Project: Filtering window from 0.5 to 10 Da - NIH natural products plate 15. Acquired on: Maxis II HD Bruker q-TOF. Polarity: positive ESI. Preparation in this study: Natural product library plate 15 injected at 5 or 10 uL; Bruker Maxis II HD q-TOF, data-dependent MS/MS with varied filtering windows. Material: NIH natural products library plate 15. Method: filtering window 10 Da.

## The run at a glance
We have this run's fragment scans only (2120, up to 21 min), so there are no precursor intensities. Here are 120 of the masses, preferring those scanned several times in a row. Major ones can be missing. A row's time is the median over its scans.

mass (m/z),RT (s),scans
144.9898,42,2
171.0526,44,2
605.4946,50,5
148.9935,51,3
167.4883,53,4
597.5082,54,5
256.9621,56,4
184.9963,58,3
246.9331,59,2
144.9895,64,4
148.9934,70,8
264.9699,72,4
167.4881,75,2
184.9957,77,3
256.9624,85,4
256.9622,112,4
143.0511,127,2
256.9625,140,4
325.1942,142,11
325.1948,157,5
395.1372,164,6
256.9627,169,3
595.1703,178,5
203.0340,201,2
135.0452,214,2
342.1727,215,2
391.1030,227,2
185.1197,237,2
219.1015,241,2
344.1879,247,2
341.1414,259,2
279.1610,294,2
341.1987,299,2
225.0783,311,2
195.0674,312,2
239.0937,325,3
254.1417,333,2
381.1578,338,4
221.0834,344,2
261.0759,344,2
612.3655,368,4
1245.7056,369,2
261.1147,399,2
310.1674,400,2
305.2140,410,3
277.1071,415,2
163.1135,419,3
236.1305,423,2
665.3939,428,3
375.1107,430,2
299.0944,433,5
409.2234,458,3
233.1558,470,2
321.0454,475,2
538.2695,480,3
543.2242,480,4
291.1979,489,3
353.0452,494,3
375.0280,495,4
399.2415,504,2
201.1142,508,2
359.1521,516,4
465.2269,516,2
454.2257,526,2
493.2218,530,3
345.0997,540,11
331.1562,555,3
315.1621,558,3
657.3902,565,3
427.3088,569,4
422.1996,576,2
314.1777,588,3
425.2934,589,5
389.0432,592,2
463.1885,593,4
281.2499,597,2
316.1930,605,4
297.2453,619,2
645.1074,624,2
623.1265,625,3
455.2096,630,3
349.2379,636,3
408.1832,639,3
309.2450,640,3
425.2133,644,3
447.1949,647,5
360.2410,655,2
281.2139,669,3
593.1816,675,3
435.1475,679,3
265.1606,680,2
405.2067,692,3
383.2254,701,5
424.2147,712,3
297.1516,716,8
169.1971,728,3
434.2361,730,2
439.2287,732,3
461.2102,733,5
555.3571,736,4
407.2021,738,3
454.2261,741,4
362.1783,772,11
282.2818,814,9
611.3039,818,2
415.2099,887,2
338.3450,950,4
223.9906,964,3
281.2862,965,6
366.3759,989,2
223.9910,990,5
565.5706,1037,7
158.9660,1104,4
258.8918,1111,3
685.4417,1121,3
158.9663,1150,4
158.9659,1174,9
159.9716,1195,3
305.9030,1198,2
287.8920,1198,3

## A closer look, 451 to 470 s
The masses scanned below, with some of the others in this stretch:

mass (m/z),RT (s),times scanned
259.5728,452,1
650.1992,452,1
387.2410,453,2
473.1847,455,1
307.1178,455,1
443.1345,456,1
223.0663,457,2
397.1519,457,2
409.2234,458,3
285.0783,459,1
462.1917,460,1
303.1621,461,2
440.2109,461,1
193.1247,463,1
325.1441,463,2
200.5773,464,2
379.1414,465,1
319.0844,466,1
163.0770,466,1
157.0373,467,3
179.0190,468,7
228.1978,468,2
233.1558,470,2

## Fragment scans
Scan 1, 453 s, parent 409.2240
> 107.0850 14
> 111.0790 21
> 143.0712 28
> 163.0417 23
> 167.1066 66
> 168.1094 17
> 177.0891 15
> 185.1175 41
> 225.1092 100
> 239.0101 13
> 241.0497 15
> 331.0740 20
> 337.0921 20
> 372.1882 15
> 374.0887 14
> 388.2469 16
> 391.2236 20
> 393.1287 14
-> By mass alone: 143.0712 C7H11O3+, 107.0850 C8H11+.

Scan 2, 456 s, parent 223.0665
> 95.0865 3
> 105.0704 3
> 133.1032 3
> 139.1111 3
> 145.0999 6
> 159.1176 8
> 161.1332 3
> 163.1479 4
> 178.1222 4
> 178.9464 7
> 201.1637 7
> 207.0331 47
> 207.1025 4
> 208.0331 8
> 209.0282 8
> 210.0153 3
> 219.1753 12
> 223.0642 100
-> Reads as metal adduct ion.

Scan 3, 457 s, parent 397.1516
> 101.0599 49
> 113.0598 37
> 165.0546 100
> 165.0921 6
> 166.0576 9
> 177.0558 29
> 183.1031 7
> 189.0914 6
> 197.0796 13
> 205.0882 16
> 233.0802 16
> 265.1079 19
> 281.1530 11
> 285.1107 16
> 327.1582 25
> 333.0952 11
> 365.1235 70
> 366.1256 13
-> Best ion formula, uncertain: C19H25O9+.
Peak formulas, by exact mass:
- 365.1235 C18H21O8+ (loss of CH4O)
- 265.1079 C14H17O5+
- 233.0802 C13H13O4+
- 189.0914 C12H13O2+
- 177.0558 C10H9O3+
- 165.0921 C10H13O2+
- 165.0546 C9H9O3+
- 113.0598 C6H9O2+
- 101.0599 C5H9O2+

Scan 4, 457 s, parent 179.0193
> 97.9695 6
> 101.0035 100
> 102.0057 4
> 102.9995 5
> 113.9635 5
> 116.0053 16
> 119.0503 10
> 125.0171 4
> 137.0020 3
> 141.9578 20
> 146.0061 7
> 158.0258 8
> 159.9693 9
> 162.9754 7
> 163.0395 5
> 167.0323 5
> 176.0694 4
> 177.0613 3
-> Best ion formula, uncertain: C4H12NaO2S2+. A better scan would help confirm this.
Peak formulas, by exact mass:
- 101.0035 C2H6NaOS+ (loss of C2H6OS)

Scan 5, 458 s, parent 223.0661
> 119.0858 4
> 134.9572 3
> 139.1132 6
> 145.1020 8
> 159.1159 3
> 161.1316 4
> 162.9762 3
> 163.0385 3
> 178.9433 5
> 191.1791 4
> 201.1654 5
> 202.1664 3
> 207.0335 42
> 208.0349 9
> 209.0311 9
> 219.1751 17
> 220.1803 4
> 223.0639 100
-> Reads as metal adduct ion.

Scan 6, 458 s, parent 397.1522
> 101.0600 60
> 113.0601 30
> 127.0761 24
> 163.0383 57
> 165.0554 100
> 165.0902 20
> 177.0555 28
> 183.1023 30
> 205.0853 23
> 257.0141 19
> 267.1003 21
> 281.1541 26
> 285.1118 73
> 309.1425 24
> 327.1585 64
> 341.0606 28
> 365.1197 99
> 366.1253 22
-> By mass alone: 127.0761 C7H11O2+, 113.0601 C6H9O2+, 101.0600 C5H9O2+.

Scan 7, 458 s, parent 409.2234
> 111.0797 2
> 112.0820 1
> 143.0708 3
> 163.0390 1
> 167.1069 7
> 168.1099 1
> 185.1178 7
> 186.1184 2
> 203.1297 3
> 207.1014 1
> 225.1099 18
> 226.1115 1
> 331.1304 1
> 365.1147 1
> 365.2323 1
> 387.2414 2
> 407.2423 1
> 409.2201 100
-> Best ion formula, uncertain: C20H34NaO7+. Another ion of the same compound would help confirm this.
Peak formulas, by exact mass:
- 409.2201 C20H34NaO7+ (precursor)
- 365.2323 C19H34NaO5+ (loss of CO2)
- 225.1099 C10H18NaO4+
- 207.1014 C12H15O3+
- 185.1178 C10H17O3+
- 167.1069 C10H15O2+
- 163.0390 C9H7O3+
- 143.0708 C7H11O3+

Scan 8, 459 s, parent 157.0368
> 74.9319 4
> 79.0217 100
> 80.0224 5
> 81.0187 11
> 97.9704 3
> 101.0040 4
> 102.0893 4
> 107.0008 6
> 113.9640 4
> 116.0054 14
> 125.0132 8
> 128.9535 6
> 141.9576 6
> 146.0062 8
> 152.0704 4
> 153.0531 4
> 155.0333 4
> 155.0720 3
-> The ion is C4H13O2S2+. A better scan would help confirm this.
Peak formulas, by exact mass:
- 79.0217 C2H7OS+ (loss of C2H6OS)

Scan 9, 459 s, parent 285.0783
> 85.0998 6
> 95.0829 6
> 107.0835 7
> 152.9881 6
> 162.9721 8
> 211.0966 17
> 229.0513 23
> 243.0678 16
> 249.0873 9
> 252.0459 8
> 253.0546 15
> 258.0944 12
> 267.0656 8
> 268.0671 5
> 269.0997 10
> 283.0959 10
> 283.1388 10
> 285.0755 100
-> Best ion formula, uncertain: C16H13O5+. A better scan would help confirm this.

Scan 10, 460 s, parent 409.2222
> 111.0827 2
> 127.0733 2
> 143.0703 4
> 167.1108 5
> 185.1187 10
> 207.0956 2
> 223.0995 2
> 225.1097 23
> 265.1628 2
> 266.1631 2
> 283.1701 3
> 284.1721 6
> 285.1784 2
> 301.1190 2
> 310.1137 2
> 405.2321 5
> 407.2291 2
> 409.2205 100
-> Best ion formula, uncertain: C20H34NaO7+. Another ion of the same compound would help confirm this.
Peak formulas, by exact mass:
- 409.2205 C20H34NaO7+ (precursor)
- 283.1701 C19H23O2+
- 225.1097 C10H18NaO4+
- 143.0703 C7H11O3+
- 127.0733 C5H12NaO2+

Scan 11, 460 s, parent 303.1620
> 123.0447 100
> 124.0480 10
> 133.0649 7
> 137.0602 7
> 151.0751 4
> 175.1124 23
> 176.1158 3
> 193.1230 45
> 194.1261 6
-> Level 2: Nordihydroguaiaretic acid | C18H22O4 | [M+H]+ | CC(Cc1ccc(O)c(O)c1)C(C)Cc1ccc(O)c(O)c1. Class: Lignans, neolignans and related compounds > Dibenzylbutane lignans.
Peak formulas, by exact mass:
- 193.1230 C12H17O2+ from *CC(C)C(C)Cc1ccc(O)c(O)c1
- 175.1124 C12H15O+
- 151.0751 C9H11O2+ from *C(C)Cc1ccc(O)c(O)c1
- 137.0602 C8H9O2+
- 133.0649 C9H9O+
- 123.0447 C7H7O2+ from *Cc1ccc(O)c(O)c1

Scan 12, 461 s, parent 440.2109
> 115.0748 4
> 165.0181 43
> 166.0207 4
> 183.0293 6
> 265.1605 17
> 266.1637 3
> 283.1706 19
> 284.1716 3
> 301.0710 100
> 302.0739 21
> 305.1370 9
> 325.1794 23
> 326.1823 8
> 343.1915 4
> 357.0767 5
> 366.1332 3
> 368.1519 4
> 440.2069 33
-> Best ion formula, uncertain: C25H30NO6+.
Peak formulas, by exact mass:
- 440.2069 C25H30NO6+ (precursor)
- 368.1519 C21H22NO5+ (loss of C4H8O)
- 343.1915 C21H27O4+ (loss of C4H3NO2)
- 325.1794 C21H25O3+
- 301.0710 C16H13O6+
- 283.1706 C19H23O2+
- 265.1605 C19H21O+
- 183.0293 C8H7O5+
- 165.0181 C8H5O4+
- 115.0748 C6H11O2+

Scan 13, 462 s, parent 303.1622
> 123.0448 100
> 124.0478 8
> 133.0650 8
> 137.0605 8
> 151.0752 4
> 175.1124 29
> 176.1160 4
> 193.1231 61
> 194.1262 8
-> Tentatively Nordihydroguaiaretic acid, CC(Cc1ccc(O)c(O)c1)C(C)Cc1ccc(O)c(O)c1 or a related isomer (C18H22O4, [M+H]+).
Peak formulas, by exact mass:
- 193.1231 C12H17O2+
- 175.1124 C12H15O+
- 151.0752 C9H11O2+
- 137.0605 C8H9O2+
- 133.0650 C9H9O+
- 123.0448 C7H7O2+
Possible structures for C18H22O4 [M+H]+ (probability):
- Nordihydroguaiaretic acid, CC(Cc1ccc(O)c(O)c1)C(C)Cc1ccc(O)c(O)c1 (50%)
- 3,3'-Dihydroxyhexestrol, CCC(c1ccc(O)c(O)c1)C(CC)c1ccc(O)c(O)c1 (7%)
- something else (43%)

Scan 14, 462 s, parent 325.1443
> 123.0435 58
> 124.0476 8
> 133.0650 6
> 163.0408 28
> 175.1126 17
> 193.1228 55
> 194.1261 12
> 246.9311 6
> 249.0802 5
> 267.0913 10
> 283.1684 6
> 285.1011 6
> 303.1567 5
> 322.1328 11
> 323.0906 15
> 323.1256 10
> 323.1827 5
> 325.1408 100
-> Appears at about the same time as scan 11, and the two masses fit one molecule, C18H22O4, as [M+H]+ there and [M+Na]+ here. Tentatively Nordihydroguaiaretic acid, CC(Cc1ccc(O)c(O)c1)C(C)Cc1ccc(O)c(O)c1 or a related isomer (C18H22O4, [M+Na]+). Another ion of the same compound would help confirm this.
Peak formulas, by exact mass:
- 325.1408 C18H22NaO4+ (precursor)
- 193.1228 C12H17O2+
- 175.1126 C12H15O+
- 133.0650 C9H9O+
- 123.0435 C7H7O2+

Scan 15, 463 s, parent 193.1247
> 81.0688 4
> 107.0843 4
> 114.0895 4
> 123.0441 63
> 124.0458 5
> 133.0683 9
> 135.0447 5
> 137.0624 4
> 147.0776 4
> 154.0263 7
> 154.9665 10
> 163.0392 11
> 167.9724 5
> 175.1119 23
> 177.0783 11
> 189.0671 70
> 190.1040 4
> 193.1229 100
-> Best ion formula, uncertain: C12H17O2+.

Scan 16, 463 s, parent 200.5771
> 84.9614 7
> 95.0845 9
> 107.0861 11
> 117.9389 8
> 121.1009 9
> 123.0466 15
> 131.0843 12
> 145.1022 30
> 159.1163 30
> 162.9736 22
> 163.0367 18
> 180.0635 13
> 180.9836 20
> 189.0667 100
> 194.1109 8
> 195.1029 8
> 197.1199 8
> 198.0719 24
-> Unassigned.

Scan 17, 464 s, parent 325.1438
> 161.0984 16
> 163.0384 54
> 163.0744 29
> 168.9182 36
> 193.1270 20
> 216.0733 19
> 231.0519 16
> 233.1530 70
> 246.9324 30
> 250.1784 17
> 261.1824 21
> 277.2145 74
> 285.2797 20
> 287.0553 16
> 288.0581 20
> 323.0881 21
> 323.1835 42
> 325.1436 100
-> Comes out with scan 11, and the two masses fit one molecule, C18H22O4, as [M+H]+ there and [M+Na]+ here. That would make the ion C18H22NaO4+.

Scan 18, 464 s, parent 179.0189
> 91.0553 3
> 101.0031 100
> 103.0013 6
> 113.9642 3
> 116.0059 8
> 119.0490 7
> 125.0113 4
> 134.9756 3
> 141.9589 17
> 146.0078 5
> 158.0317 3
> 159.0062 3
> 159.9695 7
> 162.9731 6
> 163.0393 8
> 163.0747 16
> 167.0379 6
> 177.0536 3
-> The ion is C4H12NaO2S2+. A better scan would help confirm this.
Peak formulas, by exact mass:
- 101.0031 C2H6NaOS+ (loss of C2H6OS)

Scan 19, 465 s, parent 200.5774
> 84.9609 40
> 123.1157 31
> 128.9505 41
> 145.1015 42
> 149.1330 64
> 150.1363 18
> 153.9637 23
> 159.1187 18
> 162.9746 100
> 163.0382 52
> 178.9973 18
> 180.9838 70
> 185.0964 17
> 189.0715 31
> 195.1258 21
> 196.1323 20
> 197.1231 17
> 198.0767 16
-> Unassigned.

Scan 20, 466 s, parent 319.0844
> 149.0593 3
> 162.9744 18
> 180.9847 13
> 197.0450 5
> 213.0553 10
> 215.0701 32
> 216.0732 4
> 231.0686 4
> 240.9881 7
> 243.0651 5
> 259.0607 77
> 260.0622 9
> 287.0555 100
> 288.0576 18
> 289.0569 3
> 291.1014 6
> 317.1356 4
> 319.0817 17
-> Likely formula C16H14O7 ([M+H]+, ion C16H15O7+).
Peak formulas, by exact mass:
- 319.0817 C16H15O7+ (precursor)
- 287.0555 C15H11O6+ (loss of CH4O)
- 259.0607 C14H11O5+ (loss of C2H4O2)
- 243.0651 C14H11O4+ (loss of C2H4O3)
- 215.0701 C13H11O3+
- 213.0553 C13H9O3+
- 197.0450 C9H9O5+
Possible structures for C16H14O7 [M+H]+ (probability):
- COC(=O)C1c2c(oc3cc(CO)cc(O)c3c2=O)C=CC1O (9%)
- Mycochromone, C=Cc1oc2cccc(O)c2c(=O)c1C(C(=O)OC)C(=O)OC (3%)
- something else (88%)

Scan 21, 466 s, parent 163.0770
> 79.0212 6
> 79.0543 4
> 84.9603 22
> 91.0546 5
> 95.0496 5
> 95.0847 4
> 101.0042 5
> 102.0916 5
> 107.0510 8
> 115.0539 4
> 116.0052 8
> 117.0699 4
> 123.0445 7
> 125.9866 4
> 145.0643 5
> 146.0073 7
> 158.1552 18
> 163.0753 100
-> Likely formula C10H10O2 ([M+H]+, ion C10H11O2+).

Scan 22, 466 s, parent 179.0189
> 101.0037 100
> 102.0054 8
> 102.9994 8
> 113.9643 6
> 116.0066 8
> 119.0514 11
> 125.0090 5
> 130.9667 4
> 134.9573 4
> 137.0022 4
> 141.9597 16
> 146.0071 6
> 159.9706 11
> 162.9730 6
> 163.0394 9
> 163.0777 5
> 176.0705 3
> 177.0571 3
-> The ion is C4H12NaO2S2+. A better scan would help confirm this.
Peak formulas, by exact mass:
- 125.0090 C3H9OS2+ (loss of CH3NaO)
- 101.0037 C2H6NaOS+ (loss of C2H6OS)

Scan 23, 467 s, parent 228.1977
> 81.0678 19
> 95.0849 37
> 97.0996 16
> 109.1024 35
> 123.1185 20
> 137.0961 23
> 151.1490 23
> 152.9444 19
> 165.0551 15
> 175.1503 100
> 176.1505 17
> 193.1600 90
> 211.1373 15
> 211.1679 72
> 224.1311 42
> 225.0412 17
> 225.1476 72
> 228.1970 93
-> The ion is C13H26NO2+. Some main peaks are unassigned, so the spectrum may be mixed.

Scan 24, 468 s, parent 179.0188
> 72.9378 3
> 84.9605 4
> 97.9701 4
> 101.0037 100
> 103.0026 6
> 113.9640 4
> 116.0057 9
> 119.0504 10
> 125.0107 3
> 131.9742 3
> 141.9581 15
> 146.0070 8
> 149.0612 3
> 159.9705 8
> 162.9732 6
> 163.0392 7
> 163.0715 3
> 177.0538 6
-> The ion is C4H12NaO2S2+. A better scan would help confirm this.
Peak formulas, by exact mass:
- 101.0037 C2H6NaOS+ (loss of C2H6OS)

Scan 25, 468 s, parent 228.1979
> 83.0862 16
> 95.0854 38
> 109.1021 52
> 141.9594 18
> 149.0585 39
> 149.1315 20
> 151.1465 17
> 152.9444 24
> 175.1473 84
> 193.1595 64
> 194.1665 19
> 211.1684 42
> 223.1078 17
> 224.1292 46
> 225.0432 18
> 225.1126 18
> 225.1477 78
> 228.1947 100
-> Losses from the precursor: H2O + NH3 to 193.1595. By mass alone: 109.1021 C8H13+, 83.0862 C6H11+.

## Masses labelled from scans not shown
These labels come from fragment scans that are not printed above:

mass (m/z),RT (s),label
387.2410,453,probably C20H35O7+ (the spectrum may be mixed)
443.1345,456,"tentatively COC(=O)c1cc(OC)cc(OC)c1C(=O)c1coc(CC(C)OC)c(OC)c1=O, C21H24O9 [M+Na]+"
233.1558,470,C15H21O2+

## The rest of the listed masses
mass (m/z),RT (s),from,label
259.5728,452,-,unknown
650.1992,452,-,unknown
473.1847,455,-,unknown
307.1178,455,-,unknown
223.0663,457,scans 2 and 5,probably a metal adduct ion
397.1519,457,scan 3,tentatively C19H25O9+
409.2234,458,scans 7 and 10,tentatively C20H34NaO7+
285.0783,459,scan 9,tentatively C16H13O5+
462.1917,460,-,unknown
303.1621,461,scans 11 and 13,"putatively Nordihydroguaiaretic acid, C18H22O4 [M+H]+"
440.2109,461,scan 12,tentatively C25H30NO6+
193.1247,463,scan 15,tentatively C12H17O2+
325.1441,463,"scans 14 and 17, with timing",probably [M+Na]+ of the molecule that gives 303.1621 (putatively Nordihydroguaiaretic acid)
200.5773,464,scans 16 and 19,unknown
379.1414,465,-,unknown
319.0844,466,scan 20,probably C16H14O7 [M+H]+
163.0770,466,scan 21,probably C10H10O2 [M+H]+
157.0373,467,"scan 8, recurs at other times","probably C4H13O2S2+ (perhaps background, or a peak's tail)"
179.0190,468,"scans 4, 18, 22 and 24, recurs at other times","tentatively C4H12NaO2S2+ (perhaps background, or a peak's tail)"
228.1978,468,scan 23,probably C13H26NO2+ (the spectrum may be mixed)

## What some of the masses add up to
- At 461 s, 2 masses probably come from one molecule, putatively Nordihydroguaiaretic acid (C18H22O4): 303.1621 [M+H]+ and 325.1441 [M+Na]+.